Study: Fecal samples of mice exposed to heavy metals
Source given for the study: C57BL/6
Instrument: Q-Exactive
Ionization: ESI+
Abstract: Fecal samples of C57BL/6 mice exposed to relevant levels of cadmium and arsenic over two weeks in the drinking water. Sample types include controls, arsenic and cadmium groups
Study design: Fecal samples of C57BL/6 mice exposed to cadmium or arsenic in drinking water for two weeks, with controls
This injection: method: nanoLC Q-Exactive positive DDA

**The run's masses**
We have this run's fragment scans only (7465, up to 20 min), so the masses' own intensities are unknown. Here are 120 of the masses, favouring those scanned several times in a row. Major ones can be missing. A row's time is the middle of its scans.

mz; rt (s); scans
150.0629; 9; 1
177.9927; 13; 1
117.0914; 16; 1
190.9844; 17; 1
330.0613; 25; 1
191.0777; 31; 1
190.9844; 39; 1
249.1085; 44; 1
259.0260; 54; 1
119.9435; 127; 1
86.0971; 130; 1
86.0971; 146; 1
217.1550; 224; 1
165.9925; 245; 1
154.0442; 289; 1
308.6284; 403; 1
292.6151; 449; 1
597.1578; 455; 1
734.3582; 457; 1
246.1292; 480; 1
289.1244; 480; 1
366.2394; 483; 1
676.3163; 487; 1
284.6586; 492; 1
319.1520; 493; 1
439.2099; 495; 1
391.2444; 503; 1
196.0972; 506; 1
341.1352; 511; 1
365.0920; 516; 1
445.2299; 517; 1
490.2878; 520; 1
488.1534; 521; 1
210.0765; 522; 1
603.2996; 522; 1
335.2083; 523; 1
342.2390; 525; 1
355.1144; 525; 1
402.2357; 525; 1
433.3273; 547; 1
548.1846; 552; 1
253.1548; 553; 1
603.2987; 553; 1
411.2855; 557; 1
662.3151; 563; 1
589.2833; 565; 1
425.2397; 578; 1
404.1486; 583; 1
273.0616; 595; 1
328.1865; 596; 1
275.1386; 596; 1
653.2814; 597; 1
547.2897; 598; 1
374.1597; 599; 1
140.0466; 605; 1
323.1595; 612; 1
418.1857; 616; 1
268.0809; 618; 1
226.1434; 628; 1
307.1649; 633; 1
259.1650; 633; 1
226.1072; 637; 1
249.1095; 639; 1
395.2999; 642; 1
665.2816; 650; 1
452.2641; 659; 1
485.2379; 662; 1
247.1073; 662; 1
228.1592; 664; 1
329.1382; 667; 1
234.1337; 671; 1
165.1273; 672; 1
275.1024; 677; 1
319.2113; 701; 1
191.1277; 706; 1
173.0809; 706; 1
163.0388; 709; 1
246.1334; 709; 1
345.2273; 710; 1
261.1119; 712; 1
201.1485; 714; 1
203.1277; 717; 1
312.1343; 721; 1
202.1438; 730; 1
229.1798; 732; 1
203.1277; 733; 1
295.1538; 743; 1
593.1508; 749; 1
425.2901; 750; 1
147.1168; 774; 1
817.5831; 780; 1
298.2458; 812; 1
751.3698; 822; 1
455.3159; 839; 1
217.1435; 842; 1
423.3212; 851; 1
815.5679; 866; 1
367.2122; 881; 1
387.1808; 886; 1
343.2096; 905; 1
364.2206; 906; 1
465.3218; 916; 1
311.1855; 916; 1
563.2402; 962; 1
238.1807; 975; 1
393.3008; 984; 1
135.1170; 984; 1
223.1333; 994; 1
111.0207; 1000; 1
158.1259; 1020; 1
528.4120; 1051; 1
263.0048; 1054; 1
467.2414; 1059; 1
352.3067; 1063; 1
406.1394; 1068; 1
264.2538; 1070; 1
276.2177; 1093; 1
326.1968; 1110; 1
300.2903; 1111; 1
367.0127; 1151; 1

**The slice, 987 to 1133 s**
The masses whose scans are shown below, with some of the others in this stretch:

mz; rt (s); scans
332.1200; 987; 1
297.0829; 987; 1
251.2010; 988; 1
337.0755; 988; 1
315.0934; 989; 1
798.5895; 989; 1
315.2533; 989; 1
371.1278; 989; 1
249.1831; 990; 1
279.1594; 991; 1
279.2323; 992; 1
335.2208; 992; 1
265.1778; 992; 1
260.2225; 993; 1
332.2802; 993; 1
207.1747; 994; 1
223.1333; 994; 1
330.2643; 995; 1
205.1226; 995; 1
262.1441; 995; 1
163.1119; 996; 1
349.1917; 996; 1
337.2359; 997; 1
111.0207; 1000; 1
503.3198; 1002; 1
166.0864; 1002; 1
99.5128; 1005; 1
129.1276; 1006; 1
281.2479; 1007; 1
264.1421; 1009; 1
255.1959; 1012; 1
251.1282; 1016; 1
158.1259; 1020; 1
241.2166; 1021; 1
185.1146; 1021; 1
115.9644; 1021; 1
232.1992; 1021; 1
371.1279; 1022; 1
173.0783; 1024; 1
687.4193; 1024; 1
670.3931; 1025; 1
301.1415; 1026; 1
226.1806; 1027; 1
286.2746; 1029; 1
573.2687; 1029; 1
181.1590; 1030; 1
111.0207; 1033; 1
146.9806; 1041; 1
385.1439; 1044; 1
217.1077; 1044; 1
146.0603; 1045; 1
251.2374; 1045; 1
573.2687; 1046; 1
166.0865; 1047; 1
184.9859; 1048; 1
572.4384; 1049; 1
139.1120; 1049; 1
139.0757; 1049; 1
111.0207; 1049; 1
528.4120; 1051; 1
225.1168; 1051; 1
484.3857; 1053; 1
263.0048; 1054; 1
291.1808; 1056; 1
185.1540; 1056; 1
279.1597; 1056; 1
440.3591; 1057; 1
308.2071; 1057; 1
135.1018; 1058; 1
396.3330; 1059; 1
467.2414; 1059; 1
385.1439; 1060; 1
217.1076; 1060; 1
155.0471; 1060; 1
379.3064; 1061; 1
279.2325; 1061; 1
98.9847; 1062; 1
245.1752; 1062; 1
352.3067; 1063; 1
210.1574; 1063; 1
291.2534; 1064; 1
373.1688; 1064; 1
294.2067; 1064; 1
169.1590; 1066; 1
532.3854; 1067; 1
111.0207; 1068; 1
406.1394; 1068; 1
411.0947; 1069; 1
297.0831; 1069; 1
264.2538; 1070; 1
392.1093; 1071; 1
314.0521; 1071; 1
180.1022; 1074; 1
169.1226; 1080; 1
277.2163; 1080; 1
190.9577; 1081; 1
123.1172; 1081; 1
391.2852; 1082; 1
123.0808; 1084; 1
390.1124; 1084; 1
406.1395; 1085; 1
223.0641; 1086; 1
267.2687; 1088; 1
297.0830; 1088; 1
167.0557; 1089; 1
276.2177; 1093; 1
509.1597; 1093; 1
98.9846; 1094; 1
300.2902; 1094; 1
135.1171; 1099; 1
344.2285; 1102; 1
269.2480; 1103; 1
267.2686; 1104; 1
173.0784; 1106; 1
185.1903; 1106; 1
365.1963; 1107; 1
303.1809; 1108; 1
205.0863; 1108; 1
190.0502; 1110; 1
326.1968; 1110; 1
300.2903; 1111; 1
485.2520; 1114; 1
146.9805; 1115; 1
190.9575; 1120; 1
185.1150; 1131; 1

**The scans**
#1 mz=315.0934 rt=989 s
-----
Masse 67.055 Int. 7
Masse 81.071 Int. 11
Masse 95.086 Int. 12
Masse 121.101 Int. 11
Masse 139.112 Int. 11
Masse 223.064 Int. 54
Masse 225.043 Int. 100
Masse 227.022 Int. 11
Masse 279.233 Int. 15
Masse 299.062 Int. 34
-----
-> Reads as siloxane background ion. (p = 0.95)

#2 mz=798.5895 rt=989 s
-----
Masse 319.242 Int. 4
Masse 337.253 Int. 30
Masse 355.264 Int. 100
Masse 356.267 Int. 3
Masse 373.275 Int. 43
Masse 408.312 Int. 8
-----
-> Likely 7alpha-hydroxy-3-oxo-5beta-cholan-24-oate, CC(CCC(=O)O)C1CCC2C3C(O)CC4CC(=O)CCC4(C)C3CCC12C or a close isomer (C24H38O4, [2M+NH4]+). Another ion of the same compound would help confirm this. (p = 0.76).
Peaks: 408.312: C24H42NO4+; 373.275: C24H37O3+; 355.264: C24H35O2+; 337.253: C24H33O+

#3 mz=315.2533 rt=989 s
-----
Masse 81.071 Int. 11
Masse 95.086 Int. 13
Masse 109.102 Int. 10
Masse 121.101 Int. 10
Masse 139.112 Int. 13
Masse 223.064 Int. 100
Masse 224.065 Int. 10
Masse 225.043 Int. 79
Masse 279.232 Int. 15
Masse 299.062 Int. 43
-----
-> The ion is C18H35O4+. Some main peaks are unassigned, so the spectrum may be mixed.

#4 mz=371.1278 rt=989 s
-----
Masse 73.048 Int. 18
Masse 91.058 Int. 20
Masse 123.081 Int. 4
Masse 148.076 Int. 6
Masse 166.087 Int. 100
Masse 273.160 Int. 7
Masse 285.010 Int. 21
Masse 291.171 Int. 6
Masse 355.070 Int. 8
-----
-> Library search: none. Ranked ion formulas (unconfirmed): C16H23N2O6S+ 0.23.

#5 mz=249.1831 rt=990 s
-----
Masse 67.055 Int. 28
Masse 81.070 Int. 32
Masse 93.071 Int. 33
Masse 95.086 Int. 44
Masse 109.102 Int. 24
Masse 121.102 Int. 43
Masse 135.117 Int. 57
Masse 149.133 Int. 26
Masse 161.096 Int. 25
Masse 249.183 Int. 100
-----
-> Ion C14H26NaO2+, likely [M+Na]+ of C14H26O2; structure open. Another ion of the same compound would help confirm this. (p = 0.89).
Peaks: 249.183: C14H26NaO2+ (precursor); 149.133: C11H17+; 135.117: C10H15+; 121.102: C9H13+; 109.102: C8H13+; 95.086: C7H11+; 93.071: C7H9+; 81.070: C6H9+; 67.055: C5H7+

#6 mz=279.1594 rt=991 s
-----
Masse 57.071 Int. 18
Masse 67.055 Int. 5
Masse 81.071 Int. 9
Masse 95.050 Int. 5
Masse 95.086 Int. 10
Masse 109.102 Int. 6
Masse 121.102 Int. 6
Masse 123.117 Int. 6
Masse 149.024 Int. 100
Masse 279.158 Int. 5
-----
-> Ion C16H23O4+, likely [M+H]+ of C16H22O4; structure open. (p = 0.98). Class: Benzene and substituted derivatives.
Peaks: 279.158: C16H23O4+ (precursor); 149.024: C8H5O3+; 123.117: C9H15+; 121.102: C9H13+; 109.102: C8H13+; 95.086: C7H11+; 95.050: C6H7O+; 81.071: C6H9+; 67.055: C5H7+; 57.071: C4H9+

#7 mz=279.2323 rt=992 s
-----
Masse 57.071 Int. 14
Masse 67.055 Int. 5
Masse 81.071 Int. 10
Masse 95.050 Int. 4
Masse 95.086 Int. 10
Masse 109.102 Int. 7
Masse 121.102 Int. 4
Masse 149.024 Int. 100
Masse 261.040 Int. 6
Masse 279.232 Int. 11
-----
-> The ion is C18H31O2+. Some main peaks are unassigned, so the spectrum may be mixed.

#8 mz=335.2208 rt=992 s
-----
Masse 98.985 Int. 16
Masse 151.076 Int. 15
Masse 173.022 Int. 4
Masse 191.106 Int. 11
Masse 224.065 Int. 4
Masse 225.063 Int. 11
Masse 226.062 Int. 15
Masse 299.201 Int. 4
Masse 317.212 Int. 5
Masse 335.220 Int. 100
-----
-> Ion C18H32NaO4+, likely [M+Na]+ of C18H32O4; structure open. Another ion of the same compound would help confirm this. (p = 0.80).
Peaks: 335.220: C18H32NaO4+ (precursor); 151.076: C9H11O2+

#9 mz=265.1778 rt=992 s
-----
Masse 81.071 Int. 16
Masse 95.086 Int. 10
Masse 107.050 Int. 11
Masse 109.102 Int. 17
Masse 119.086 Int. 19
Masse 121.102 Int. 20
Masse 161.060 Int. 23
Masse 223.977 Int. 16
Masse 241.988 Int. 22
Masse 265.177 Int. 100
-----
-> Ion C14H26NaO3+, likely [M+Na]+ of C14H26O3; structure open. Another ion of the same compound would help confirm this. (p = 0.90).
Peaks: 265.177: C14H26NaO3+ (precursor); 121.102: C9H13+; 119.086: C9H11+; 109.102: C8H13+; 107.050: C7H7O+; 95.086: C7H11+; 81.071: C6H9+

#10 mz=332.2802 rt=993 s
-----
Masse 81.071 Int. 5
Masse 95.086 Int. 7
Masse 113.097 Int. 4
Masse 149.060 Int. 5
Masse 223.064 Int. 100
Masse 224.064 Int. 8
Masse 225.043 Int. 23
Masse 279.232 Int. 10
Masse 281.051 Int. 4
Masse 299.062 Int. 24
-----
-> Reads as siloxane background ion. (p = 0.95)

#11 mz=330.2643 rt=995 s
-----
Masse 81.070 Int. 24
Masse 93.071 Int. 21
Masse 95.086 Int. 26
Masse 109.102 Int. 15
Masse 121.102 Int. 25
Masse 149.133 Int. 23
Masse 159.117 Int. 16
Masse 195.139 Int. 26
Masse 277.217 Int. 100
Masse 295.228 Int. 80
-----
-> Tentatively CCCCCC1OC1CC1OC1CCCCCCCC(=O)O or a related isomer (C18H32O4, [M+NH4]+). (p = 0.51).
Peaks: 295.228: C18H31O3+; 277.217: C18H29O2+; 159.117: C12H15+; 149.133: C11H17+; 121.102: C9H13+; 109.102: C8H13+; 95.086: C7H11+; 93.071: C7H9+; 81.070: C6H9+
Candidates for C18H32O4 [M+NH4]+, with the chance of each: 0.41 CCCCCC1OC1CC1OC1CCCCCCCC(=O)O; 0.59 other

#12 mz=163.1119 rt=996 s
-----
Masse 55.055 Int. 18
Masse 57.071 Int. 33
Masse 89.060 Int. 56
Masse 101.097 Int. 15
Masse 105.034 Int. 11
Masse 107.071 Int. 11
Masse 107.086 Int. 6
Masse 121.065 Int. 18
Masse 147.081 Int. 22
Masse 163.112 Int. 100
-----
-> The ion is C11H15O+. (p = 0.97).
Peaks: 163.112: C11H15O+ (precursor); 147.081: C10H11O+; 121.065: C8H9O+; 107.086: C8H11+; 105.034: C7H5O+; 57.071: C4H9+; 55.055: C4H7+

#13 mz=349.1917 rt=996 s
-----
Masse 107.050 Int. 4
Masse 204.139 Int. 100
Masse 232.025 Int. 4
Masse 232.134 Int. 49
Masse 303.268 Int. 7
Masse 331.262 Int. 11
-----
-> Best ion formula, uncertain: C22H25N2O2+. (p = 0.78).
Peaks: 232.134: C14H18NO2+; 204.139: C13H18NO+

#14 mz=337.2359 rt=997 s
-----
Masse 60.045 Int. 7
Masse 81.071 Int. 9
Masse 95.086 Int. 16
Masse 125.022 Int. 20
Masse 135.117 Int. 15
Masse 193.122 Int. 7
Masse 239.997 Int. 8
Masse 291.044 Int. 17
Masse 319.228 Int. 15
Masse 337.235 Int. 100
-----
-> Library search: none. No confident formula. Mass differences fit H2O to 319.228. Fragments with one fitting formula: 135.117 C10H15+, 95.086 C7H11+, 81.071 C6H9+, 60.045 C2H6NO+.

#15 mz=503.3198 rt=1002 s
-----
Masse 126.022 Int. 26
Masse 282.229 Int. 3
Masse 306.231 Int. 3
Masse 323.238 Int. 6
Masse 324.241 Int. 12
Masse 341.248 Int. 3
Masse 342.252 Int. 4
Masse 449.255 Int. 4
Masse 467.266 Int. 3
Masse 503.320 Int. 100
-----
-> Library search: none. No confident formula.

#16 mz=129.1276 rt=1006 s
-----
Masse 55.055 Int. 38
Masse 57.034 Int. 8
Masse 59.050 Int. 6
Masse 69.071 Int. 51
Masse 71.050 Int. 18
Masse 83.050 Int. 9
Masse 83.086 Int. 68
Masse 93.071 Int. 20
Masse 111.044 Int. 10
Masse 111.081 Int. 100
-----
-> Ion C8H17O+, likely [M+H]+ of C8H16O; structure open. (p = 0.94).
Peaks: 83.086: C6H11+; 71.050: C4H7O+; 69.071: C5H9+; 59.050: C3H7O+; 57.034: C3H5O+; 55.055: C4H7+

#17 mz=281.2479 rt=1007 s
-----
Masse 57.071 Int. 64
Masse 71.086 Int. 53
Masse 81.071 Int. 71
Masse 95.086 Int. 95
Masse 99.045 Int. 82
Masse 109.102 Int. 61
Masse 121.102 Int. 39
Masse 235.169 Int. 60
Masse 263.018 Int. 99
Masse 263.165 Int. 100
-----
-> The ion is C18H33O2+. (p = 1.00).
Peaks: 121.102: C9H13+; 109.102: C8H13+; 99.045: C5H7O2+; 95.086: C7H11+; 81.071: C6H9+; 71.086: C5H11+; 57.071: C4H9+

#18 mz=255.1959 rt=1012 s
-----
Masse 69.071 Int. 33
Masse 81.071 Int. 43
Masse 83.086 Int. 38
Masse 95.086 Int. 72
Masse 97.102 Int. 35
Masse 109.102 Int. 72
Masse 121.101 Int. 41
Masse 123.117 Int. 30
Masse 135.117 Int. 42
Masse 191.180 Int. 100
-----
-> The ion is C15H27O3+. (p = 1.00).
Peaks: 191.180: C14H23+; 135.117: C10H15+; 123.117: C9H15+; 121.101: C9H13+; 109.102: C8H13+; 97.102: C7H13+; 95.086: C7H11+; 83.086: C6H11+; 81.071: C6H9+; 69.071: C5H9+

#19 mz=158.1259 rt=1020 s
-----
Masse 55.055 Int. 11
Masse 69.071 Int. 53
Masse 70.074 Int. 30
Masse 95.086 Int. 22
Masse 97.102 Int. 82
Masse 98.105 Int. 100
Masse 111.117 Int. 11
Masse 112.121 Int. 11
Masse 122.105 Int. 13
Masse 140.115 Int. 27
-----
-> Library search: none. No confident formula. Mass differences fit H2O to 140.115, 2 H2O to 122.105, CH2O2 to 112.121, C2H4O2 to 98.105.

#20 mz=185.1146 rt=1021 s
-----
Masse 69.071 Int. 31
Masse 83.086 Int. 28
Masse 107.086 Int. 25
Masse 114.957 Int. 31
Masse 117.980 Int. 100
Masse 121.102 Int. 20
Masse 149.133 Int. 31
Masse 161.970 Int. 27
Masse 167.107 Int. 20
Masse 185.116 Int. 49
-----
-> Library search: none. No confident formula.

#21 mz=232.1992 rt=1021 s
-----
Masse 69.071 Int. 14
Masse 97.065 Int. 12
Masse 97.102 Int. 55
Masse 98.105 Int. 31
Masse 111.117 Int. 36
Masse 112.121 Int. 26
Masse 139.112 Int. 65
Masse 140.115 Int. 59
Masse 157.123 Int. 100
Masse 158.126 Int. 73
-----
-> The ion is C13H27O3+. What was isolated is the M+1 isotope of that ion.

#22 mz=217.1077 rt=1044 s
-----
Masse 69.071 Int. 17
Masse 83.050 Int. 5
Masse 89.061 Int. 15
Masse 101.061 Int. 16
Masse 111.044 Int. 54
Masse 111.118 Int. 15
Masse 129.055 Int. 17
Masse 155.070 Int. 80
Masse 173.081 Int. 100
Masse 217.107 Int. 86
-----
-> Tentatively Lactone G (AA-DEG), O=C1CCCCC(=O)OCCOCCO1 or a related isomer (C10H16O5, [M+H]+). (p = 0.67).
Peaks: 217.107: C10H17O5+ (precursor); 173.081: C8H13O4+; 155.070: C8H11O3+; 129.055: C6H9O3+; 111.118: C8H15+; 111.044: C6H7O2+; 101.061: C5H9O2+; 89.061: C4H9O2+; 83.050: C5H7O+; 69.071: C5H9+
Candidates, with the chance of each: 0.33 Lactone G (AA-DEG), O=C1CCCCC(=O)OCCOCCO1 as [M+H]+; 0.07 bis(2-hydroxyethyl) hexanedioate, O=C(CCCCC(=O)OCCO)OCCO as [M+H-H2O]+; 0.06 6-[2-(2-hydroxyethoxy)ethoxy]-6-oxohexanoic acid, O=C(O)CCCCC(=O)OCCOCCO as [M+H-H2O]+; 0.54 other

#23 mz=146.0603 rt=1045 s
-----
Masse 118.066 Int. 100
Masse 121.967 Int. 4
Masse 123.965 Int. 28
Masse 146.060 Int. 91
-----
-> Best ion formula, uncertain: C9H8NO+. The call may need more than this one scan. (p = 0.81).
Peaks: 146.060: C9H8NO+ (precursor); 118.066: C8H8N+

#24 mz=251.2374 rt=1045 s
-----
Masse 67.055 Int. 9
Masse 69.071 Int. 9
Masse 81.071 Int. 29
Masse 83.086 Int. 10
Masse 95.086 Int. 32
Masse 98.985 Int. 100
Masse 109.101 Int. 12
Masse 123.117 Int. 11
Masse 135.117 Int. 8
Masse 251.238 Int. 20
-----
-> The ion is C17H31O+.

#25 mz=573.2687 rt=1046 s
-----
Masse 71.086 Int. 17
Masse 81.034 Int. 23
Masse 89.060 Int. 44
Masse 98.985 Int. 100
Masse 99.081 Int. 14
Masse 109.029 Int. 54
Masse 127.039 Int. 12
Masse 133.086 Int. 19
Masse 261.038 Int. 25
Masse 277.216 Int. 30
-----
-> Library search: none. Ranked ion formulas (unconfirmed): C24H46O13P+ 0.11. Fragments with one fitting formula: 99.081 C6H11O+, 89.060 C4H9O2+, 81.034 C5H5O+, 71.086 C5H11+.

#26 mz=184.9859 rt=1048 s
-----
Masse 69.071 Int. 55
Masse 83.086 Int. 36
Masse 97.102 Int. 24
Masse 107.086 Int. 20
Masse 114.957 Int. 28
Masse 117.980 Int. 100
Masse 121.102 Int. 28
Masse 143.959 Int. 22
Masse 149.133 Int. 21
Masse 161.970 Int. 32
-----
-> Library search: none. No confident formula.

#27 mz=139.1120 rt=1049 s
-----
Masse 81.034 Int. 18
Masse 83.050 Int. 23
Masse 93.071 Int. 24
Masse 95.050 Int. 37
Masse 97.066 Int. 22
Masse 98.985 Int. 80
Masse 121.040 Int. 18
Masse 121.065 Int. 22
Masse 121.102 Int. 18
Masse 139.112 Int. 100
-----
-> Ion C9H15O+, likely [M+H]+ of C9H14O; structure open. (p = 0.82).
Peaks: 139.112: C9H15O+ (precursor); 121.102: C9H13+; 97.066: C6H9O+; 95.050: C6H7O+; 93.071: C7H9+; 83.050: C5H7O+; 81.034: C5H5O+
Candidates for C9H14O [M+H]+, with the chance of each: 0.04 2-pentylfuran, CCCCCc1ccco1; 0.04 3-methylocta-1,4,6-trien-3-ol, C=CC(C)(O)C=CC=CC; 0.04 7-methyloct-6-en-1-yn-3-ol, C#CC(O)CCC=C(C)C; 0.88 other

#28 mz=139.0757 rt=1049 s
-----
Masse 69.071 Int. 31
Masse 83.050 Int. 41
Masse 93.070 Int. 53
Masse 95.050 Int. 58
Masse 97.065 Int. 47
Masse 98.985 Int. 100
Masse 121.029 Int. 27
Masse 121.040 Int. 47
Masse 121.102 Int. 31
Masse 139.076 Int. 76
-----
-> Ion C8H11O2+, likely [M+H]+ of C8H10O2; structure open. (p = 0.96).
Peaks: 139.076: C8H11O2+ (precursor); 97.065: C6H9O+; 95.050: C6H7O+; 93.070: C7H9+; 83.050: C5H7O+; 69.071: C5H9+
Candidates for C8H10O2 [M+H]+, with the chance of each: 0.22 4-Hydroxyphenylethanol, OCCc1ccc(O)cc1; 0.08 4-[(1S)-1-hydroxyethyl]phenol, CC(O)c1ccc(O)cc1; 0.04 OCC(O)c1ccccc1; 0.04 Anisyl alcohol, COc1ccc(CO)cc1; 0.62 other

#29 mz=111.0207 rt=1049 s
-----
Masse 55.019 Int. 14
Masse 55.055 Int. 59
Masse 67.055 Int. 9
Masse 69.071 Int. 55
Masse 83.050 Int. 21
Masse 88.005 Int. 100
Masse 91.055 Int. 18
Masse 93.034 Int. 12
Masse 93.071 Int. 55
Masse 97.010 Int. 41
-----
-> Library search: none. No confident formula. Fragments with one fitting formula: 55.019 C3H3O+.

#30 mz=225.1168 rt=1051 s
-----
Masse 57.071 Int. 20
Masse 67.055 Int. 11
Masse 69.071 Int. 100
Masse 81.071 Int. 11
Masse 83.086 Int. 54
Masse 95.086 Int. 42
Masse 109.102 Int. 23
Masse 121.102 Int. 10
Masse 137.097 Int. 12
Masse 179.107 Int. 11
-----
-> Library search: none. Ranked ion formulas (unconfirmed): C9H21O4S+ 0.55. If right, neutral C9H20O4S, [M+H]+. If C9H21O4S+: peaks explained: 137.097 C9H13O+, 121.102 C9H13+, 109.102 C8H13+, 95.086 C7H11+, 83.086 C6H11+, 81.071 C6H9+, 69.071 C5H9+, 67.055 C5H7+, 57.071 C4H9+.

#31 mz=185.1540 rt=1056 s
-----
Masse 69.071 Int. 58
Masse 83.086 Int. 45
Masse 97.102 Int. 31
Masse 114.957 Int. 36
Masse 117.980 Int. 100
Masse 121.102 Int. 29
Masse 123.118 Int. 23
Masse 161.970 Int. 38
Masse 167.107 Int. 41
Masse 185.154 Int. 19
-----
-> Ion C11H21O2+, likely [M+H]+ of C11H20O2; structure open. (p = 0.93).
Peaks: 185.154: C11H21O2+ (precursor); 123.118: C9H15+; 121.102: C9H13+; 97.102: C7H13+; 83.086: C6H11+; 69.071: C5H9+

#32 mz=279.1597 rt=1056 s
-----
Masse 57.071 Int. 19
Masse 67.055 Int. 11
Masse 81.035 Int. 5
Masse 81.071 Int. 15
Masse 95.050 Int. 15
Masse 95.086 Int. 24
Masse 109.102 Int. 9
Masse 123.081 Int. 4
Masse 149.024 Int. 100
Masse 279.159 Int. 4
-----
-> Ion C16H23O4+, likely [M+H]+ of C16H22O4; structure open. (p = 0.96).
Peaks: 279.159: C16H23O4+ (precursor); 149.024: C8H5O3+; 109.102: C8H13+; 95.086: C7H11+; 95.050: C6H7O+; 81.071: C6H9+; 81.035: C5H5O+; 67.055: C5H7+; 57.071: C4H9+

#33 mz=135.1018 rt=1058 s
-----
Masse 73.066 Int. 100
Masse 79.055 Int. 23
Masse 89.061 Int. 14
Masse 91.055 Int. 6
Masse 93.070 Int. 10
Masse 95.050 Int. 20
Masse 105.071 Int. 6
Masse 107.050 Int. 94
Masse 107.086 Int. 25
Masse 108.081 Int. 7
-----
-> Likely 2-(2-Ethoxyethoxy)ethanol, CCOCCOCCO (C6H14O3, [M+H]+).

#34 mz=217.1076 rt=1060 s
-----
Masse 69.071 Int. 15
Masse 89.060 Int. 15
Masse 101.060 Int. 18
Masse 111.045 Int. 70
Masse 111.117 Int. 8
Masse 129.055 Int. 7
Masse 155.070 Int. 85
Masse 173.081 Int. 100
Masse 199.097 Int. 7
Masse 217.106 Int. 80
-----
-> Tentatively Lactone G (AA-DEG), O=C1CCCCC(=O)OCCOCCO1 or a related isomer (C10H16O5, [M+H]+). (p = 0.61).
Peaks: 217.106: C10H17O5+ (precursor); 199.097: C10H15O4+; 173.081: C8H13O4+; 155.070: C8H11O3+; 129.055: C6H9O3+; 111.117: C8H15+; 111.045: C6H7O2+; 101.060: C5H9O2+; 89.060: C4H9O2+; 69.071: C5H9+
Candidates for C10H16O5 [M+H]+, with the chance of each: 0.30 Lactone G (AA-DEG), O=C1CCCCC(=O)OCCOCCO1; 0.70 other

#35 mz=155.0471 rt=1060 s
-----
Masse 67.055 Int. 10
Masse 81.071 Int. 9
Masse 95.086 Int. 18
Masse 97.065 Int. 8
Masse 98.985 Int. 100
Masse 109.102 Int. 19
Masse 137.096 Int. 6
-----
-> Tentatively Diethyl hydrogen phosphate, CCOP(=O)(O)OCC (C4H11O4P, [M+H]+). The call may need more than this one scan. (p = 0.63).
Peaks: 98.985: H4O4P+
Candidates for C4H11O4P [M+H]+, with the chance of each: 0.63 Diethyl hydrogen phosphate, CCOP(=O)(O)OCC; 0.37 other

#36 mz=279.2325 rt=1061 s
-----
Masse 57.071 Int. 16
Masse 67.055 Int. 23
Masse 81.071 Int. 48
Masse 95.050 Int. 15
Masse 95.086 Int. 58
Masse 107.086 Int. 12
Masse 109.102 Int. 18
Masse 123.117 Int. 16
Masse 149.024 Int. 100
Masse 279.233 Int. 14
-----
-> The ion is C18H31O2+. (p = 1.00).
Peaks: 279.233: C18H31O2+ (precursor); 123.117: C9H15+; 109.102: C8H13+; 107.086: C8H11+; 95.086: C7H11+; 95.050: C6H7O+; 81.071: C6H9+; 67.055: C5H7+; 57.071: C4H9+

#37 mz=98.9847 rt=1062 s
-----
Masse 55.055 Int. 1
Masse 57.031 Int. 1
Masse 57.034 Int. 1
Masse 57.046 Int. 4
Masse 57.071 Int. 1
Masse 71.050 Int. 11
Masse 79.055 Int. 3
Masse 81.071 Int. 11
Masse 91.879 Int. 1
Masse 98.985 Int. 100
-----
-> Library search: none. No confident formula.

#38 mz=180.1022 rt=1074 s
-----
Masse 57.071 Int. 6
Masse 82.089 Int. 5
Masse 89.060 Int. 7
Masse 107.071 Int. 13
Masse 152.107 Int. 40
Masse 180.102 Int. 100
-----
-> Tentatively fusaric acid, CCCCc1ccc(C(=O)O)nc1 (C10H13NO2, [M+H]+). (p = 0.60).
Peaks: 180.102: C10H14NO2+ (precursor); 152.107: C9H14NO+; 57.071: C4H9+
Candidates for C10H13NO2 [M+H]+, with the chance of each: 0.60 fusaric acid, CCCCc1ccc(C(=O)O)nc1; 0.05 5-(2,2-dimethylpropanoyl)-1H-pyrrole-2-carbaldehyde, CC(C)(C)C(=O)c1ccc(C=O)[nH]1; 0.04 4-cyclohexyl-1,3-oxazole-5-carbaldehyde, O=Cc1ocnc1C1CCCCC1; 0.31 other

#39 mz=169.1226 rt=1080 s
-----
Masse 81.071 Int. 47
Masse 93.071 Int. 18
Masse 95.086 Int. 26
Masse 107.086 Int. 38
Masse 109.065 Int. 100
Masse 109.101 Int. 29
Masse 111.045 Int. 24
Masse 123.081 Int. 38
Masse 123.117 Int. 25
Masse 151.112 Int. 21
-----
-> The ion is C10H17O2+. (p = 1.00).
Peaks: 151.112: C10H15O+; 123.117: C9H15+; 123.081: C8H11O+; 111.045: C6H7O2+; 109.101: C8H13+; 109.065: C7H9O+; 107.086: C8H11+; 95.086: C7H11+; 93.071: C7H9+; 81.071: C6H9+

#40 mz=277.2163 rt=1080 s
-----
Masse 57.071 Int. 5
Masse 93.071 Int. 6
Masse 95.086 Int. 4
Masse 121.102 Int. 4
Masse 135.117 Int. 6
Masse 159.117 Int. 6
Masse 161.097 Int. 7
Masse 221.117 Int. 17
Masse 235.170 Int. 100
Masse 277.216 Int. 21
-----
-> The ion is C18H29O2+. (p = 1.00).
Peaks: 277.216: C18H29O2+ (precursor); 235.170: C15H23O2+; 161.097: C11H13O+; 159.117: C12H15+; 135.117: C10H15+; 121.102: C9H13+; 93.071: C7H9+; 57.071: C4H9+

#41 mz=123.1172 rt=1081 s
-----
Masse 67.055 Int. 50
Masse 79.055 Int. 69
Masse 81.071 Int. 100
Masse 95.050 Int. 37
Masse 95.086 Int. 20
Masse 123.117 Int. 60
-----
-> The ion is C9H15+. (p = 1.00).
Peaks: 123.117: C9H15+ (precursor); 95.086: C7H11+; 81.071: C6H9+; 79.055: C6H7+; 67.055: C5H7+

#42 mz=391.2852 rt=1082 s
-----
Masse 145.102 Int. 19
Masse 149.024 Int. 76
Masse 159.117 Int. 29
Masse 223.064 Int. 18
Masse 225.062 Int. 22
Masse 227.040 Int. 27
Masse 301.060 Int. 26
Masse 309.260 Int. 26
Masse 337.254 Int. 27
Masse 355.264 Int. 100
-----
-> The ion is C24H39O4+. (p = 1.00).
Peaks: 355.264: C24H35O2+; 337.254: C24H33O+; 309.260: C23H33+; 159.117: C12H15+; 149.024: C8H5O3+; 145.102: C11H13+

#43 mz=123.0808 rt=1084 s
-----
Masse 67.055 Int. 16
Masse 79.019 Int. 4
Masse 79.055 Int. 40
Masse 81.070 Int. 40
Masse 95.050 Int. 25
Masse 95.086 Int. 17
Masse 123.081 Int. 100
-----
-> Ion C8H11O+, likely [M+H]+ of C8H10O; structure open. (p = 0.99).
Peaks: 123.081: C8H11O+ (precursor); 95.086: C7H11+; 95.050: C6H7O+; 81.070: C6H9+; 79.055: C6H7+; 79.019: C5H3O+; 67.055: C5H7+
Candidates for C8H10O [M+H]+, with the chance of each: 0.04 4-Ethylphenol, CCc1ccc(O)cc1; 0.04 1-Phenylethanol, CC(O)c1ccccc1; 0.04 2-Ethylphenol, CCc1ccccc1O; 0.03 2-Methylbenzyl alcohol, Cc1ccccc1CO; 0.85 other

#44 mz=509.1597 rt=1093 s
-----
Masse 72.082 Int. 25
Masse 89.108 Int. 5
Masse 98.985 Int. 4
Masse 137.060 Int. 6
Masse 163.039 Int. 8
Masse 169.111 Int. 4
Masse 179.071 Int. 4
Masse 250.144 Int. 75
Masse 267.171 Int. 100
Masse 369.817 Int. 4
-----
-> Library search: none. Ranked ion formulas (unconfirmed): C23H29N2O9S+ 0.14. Fragments with one fitting formula: 72.082 C4H10N+.

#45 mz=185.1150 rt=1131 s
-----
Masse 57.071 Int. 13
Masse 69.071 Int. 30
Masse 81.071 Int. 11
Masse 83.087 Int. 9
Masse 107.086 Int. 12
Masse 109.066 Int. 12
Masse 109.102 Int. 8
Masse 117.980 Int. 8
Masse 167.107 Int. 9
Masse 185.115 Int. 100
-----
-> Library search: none. Ranked ion formulas (unconfirmed): C8H18NaO3+ 0.30. Fragments with one fitting formula: 109.066 C7H9O+, 57.071 C4H9+.

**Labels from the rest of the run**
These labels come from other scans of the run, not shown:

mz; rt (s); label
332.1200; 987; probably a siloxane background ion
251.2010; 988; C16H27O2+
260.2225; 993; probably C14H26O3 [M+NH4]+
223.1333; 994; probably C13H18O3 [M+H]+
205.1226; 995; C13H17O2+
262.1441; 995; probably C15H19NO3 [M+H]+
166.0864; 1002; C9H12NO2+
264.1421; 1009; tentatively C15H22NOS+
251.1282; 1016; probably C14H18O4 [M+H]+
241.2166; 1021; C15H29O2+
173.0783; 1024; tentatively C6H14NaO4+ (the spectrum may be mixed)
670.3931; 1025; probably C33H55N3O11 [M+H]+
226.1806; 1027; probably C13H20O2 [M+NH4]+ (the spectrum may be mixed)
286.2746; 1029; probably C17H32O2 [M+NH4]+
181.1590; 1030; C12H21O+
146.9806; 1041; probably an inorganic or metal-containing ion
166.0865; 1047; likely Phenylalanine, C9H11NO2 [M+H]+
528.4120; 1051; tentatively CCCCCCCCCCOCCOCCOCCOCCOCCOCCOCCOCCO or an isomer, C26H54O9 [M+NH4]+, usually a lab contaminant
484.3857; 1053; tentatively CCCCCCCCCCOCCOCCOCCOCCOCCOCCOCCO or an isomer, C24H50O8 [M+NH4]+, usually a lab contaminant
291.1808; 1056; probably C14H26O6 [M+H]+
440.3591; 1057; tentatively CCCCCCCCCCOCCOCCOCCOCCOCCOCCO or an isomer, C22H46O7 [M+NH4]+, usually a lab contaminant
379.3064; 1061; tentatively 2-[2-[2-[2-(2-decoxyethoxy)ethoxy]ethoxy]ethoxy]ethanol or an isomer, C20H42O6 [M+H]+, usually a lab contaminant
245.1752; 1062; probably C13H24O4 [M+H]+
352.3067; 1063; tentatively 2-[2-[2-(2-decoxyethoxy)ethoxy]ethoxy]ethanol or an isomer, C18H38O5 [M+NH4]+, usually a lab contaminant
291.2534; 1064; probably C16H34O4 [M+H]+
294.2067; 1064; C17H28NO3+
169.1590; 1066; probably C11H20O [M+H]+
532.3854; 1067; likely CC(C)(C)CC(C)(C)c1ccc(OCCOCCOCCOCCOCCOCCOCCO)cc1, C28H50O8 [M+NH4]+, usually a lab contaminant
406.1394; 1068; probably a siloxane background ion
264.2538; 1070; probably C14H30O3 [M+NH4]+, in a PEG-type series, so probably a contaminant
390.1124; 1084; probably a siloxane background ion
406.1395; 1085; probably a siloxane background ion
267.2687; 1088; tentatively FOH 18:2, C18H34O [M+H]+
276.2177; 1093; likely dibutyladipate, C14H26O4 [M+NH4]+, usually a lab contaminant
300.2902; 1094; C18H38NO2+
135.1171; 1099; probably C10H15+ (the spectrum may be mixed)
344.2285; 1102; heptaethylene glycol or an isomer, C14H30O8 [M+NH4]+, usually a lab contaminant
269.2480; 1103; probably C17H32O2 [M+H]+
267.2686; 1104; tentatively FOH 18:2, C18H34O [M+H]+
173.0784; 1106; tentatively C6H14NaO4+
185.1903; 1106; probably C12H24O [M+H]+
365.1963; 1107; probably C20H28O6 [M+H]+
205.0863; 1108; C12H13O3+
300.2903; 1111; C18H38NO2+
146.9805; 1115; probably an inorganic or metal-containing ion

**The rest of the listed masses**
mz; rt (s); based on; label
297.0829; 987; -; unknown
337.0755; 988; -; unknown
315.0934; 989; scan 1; probably a siloxane background ion
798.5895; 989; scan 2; likely 7alpha-hydroxy-3-oxo-5beta-cholan-24-oate or an isomer, C24H38O4 [2M+NH4]+
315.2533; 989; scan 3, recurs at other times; probably C18H35O4+ (the spectrum may be mixed) (perhaps background, or a peak's tail)
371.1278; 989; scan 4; unknown
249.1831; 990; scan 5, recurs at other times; probably C14H26O2 [M+Na]+ (perhaps background, or a peak's tail)
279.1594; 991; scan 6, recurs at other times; probably C16H22O4 [M+H]+ (perhaps background, or a peak's tail)
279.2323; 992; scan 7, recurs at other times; probably C18H31O2+ (the spectrum may be mixed) (perhaps background, or a peak's tail)
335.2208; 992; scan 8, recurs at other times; probably C18H32O4 [M+Na]+ (perhaps background, or a peak's tail)
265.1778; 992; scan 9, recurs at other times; probably C14H26O3 [M+Na]+ (perhaps background, or a peak's tail)
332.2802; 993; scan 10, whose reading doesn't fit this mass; unknown
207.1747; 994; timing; probably [M+H-2H2O]+ of the molecule that gives 260.2225 (C14H26O3)
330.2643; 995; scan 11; tentatively CCCCCC1OC1CC1OC1CCCCCCCC(=O)O or an isomer, C18H32O4 [M+NH4]+
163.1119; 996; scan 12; C11H15O+
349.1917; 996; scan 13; tentatively C22H25N2O2+
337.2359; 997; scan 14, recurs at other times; unknown (perhaps background, or a peak's tail)
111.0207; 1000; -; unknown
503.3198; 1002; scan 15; unknown
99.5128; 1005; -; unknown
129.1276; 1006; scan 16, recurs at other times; probably C8H16O [M+H]+ (perhaps background, or a peak's tail)
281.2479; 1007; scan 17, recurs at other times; C18H33O2+ (perhaps background, or a peak's tail)
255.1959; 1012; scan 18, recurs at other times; C15H27O3+ (perhaps background, or a peak's tail)
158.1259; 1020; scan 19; unknown
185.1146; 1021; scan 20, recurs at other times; unknown (perhaps background, or a peak's tail)
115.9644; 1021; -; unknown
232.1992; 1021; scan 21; perhaps an isotope peak of C13H27O3+
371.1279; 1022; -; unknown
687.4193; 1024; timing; probably [M+NH4]+ of the molecule that gives 670.3931 (C33H55N3O11)
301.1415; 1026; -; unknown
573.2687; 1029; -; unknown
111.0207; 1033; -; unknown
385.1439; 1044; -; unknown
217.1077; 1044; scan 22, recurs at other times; tentatively Lactone G (AA-DEG) or an isomer, C10H16O5 [M+H]+, usually a lab contaminant (perhaps background, or a peak's tail)
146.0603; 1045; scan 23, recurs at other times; tentatively C9H8NO+ (perhaps background, or a peak's tail)
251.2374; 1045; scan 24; probably C17H31O+
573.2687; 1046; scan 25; unknown
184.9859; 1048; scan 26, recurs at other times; unknown (perhaps background, or a peak's tail)
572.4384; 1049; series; probably a PEG-type polymer or detergent, in a series 44.026 Da apart in neutral mass
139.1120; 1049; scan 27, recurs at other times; probably C9H14O [M+H]+ (perhaps background, or a peak's tail)
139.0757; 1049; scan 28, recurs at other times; probably C8H10O2 [M+H]+ (perhaps background, or a peak's tail)
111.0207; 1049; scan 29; unknown
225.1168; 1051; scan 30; unknown
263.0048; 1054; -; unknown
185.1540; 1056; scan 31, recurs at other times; probably C11H20O2 [M+H]+ (perhaps background, or a peak's tail)
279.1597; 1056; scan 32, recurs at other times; probably C16H22O4 [M+H]+ (perhaps background, or a peak's tail)
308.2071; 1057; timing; probably [M+NH4]+ of the molecule that gives 291.1808 (C14H26O6)
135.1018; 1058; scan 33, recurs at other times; likely 2-(2-Ethoxyethoxy)ethanol, C6H14O3 [M+H]+, usually a lab contaminant (perhaps background, or a peak's tail)
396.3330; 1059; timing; probably [M+NH4]+ of the molecule that gives 379.3064 (C20H42O6), usually a lab contaminant
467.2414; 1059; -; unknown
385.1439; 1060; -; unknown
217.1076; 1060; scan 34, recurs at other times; tentatively Lactone G (AA-DEG) or an isomer, C10H16O5 [M+H]+, usually a lab contaminant (perhaps background, or a peak's tail)
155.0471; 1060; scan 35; tentatively Diethyl hydrogen phosphate, C4H11O4P [M+H]+, usually a lab contaminant
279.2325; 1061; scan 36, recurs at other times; C18H31O2+ (perhaps background, or a peak's tail)
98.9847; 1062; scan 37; unknown
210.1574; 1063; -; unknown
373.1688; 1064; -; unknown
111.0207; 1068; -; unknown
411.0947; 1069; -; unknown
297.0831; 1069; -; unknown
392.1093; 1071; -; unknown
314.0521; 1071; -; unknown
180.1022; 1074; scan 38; tentatively fusaric acid, C10H13NO2 [M+H]+
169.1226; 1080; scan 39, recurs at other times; C10H17O2+ (perhaps background, or a peak's tail)
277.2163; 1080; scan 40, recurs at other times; C18H29O2+ (perhaps background, or a peak's tail)
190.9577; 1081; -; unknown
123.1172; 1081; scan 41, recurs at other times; C9H15+ (perhaps background, or a peak's tail)
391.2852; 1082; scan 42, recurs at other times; C24H39O4+ (perhaps background, or a peak's tail)
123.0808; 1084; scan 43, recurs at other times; probably C8H10O [M+H]+ (perhaps background, or a peak's tail)
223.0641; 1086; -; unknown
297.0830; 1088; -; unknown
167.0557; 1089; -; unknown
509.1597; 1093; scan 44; unknown
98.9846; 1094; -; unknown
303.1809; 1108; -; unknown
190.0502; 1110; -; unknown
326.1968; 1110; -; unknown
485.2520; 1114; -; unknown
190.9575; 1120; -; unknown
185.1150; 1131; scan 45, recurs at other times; unknown (perhaps background, or a peak's tail)

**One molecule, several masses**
- At 993 s, 2 masses probably come from one molecule, C14H26O3: 260.2225 [M+NH4]+ and 207.1747 [M+H-2H2O]+.
- At 1025 s, 2 masses probably come from one molecule, C33H55N3O11: 670.3931 [M+H]+ and 687.4193 [M+NH4]+.
- At 1056 s, 2 masses probably come from one molecule, C14H26O6: 291.1808 [M+H]+ and 308.2071 [M+NH4]+.
- At 1061 s, 2 masses probably come from one molecule, tentatively 2-[2-[2-[2-(2-decoxyethoxy)ethoxy]ethoxy]ethoxy]ethanol or an isomer (C20H42O6), usually a lab contaminant: 379.3064 [M+H]+ and 396.3330 [M+NH4]+.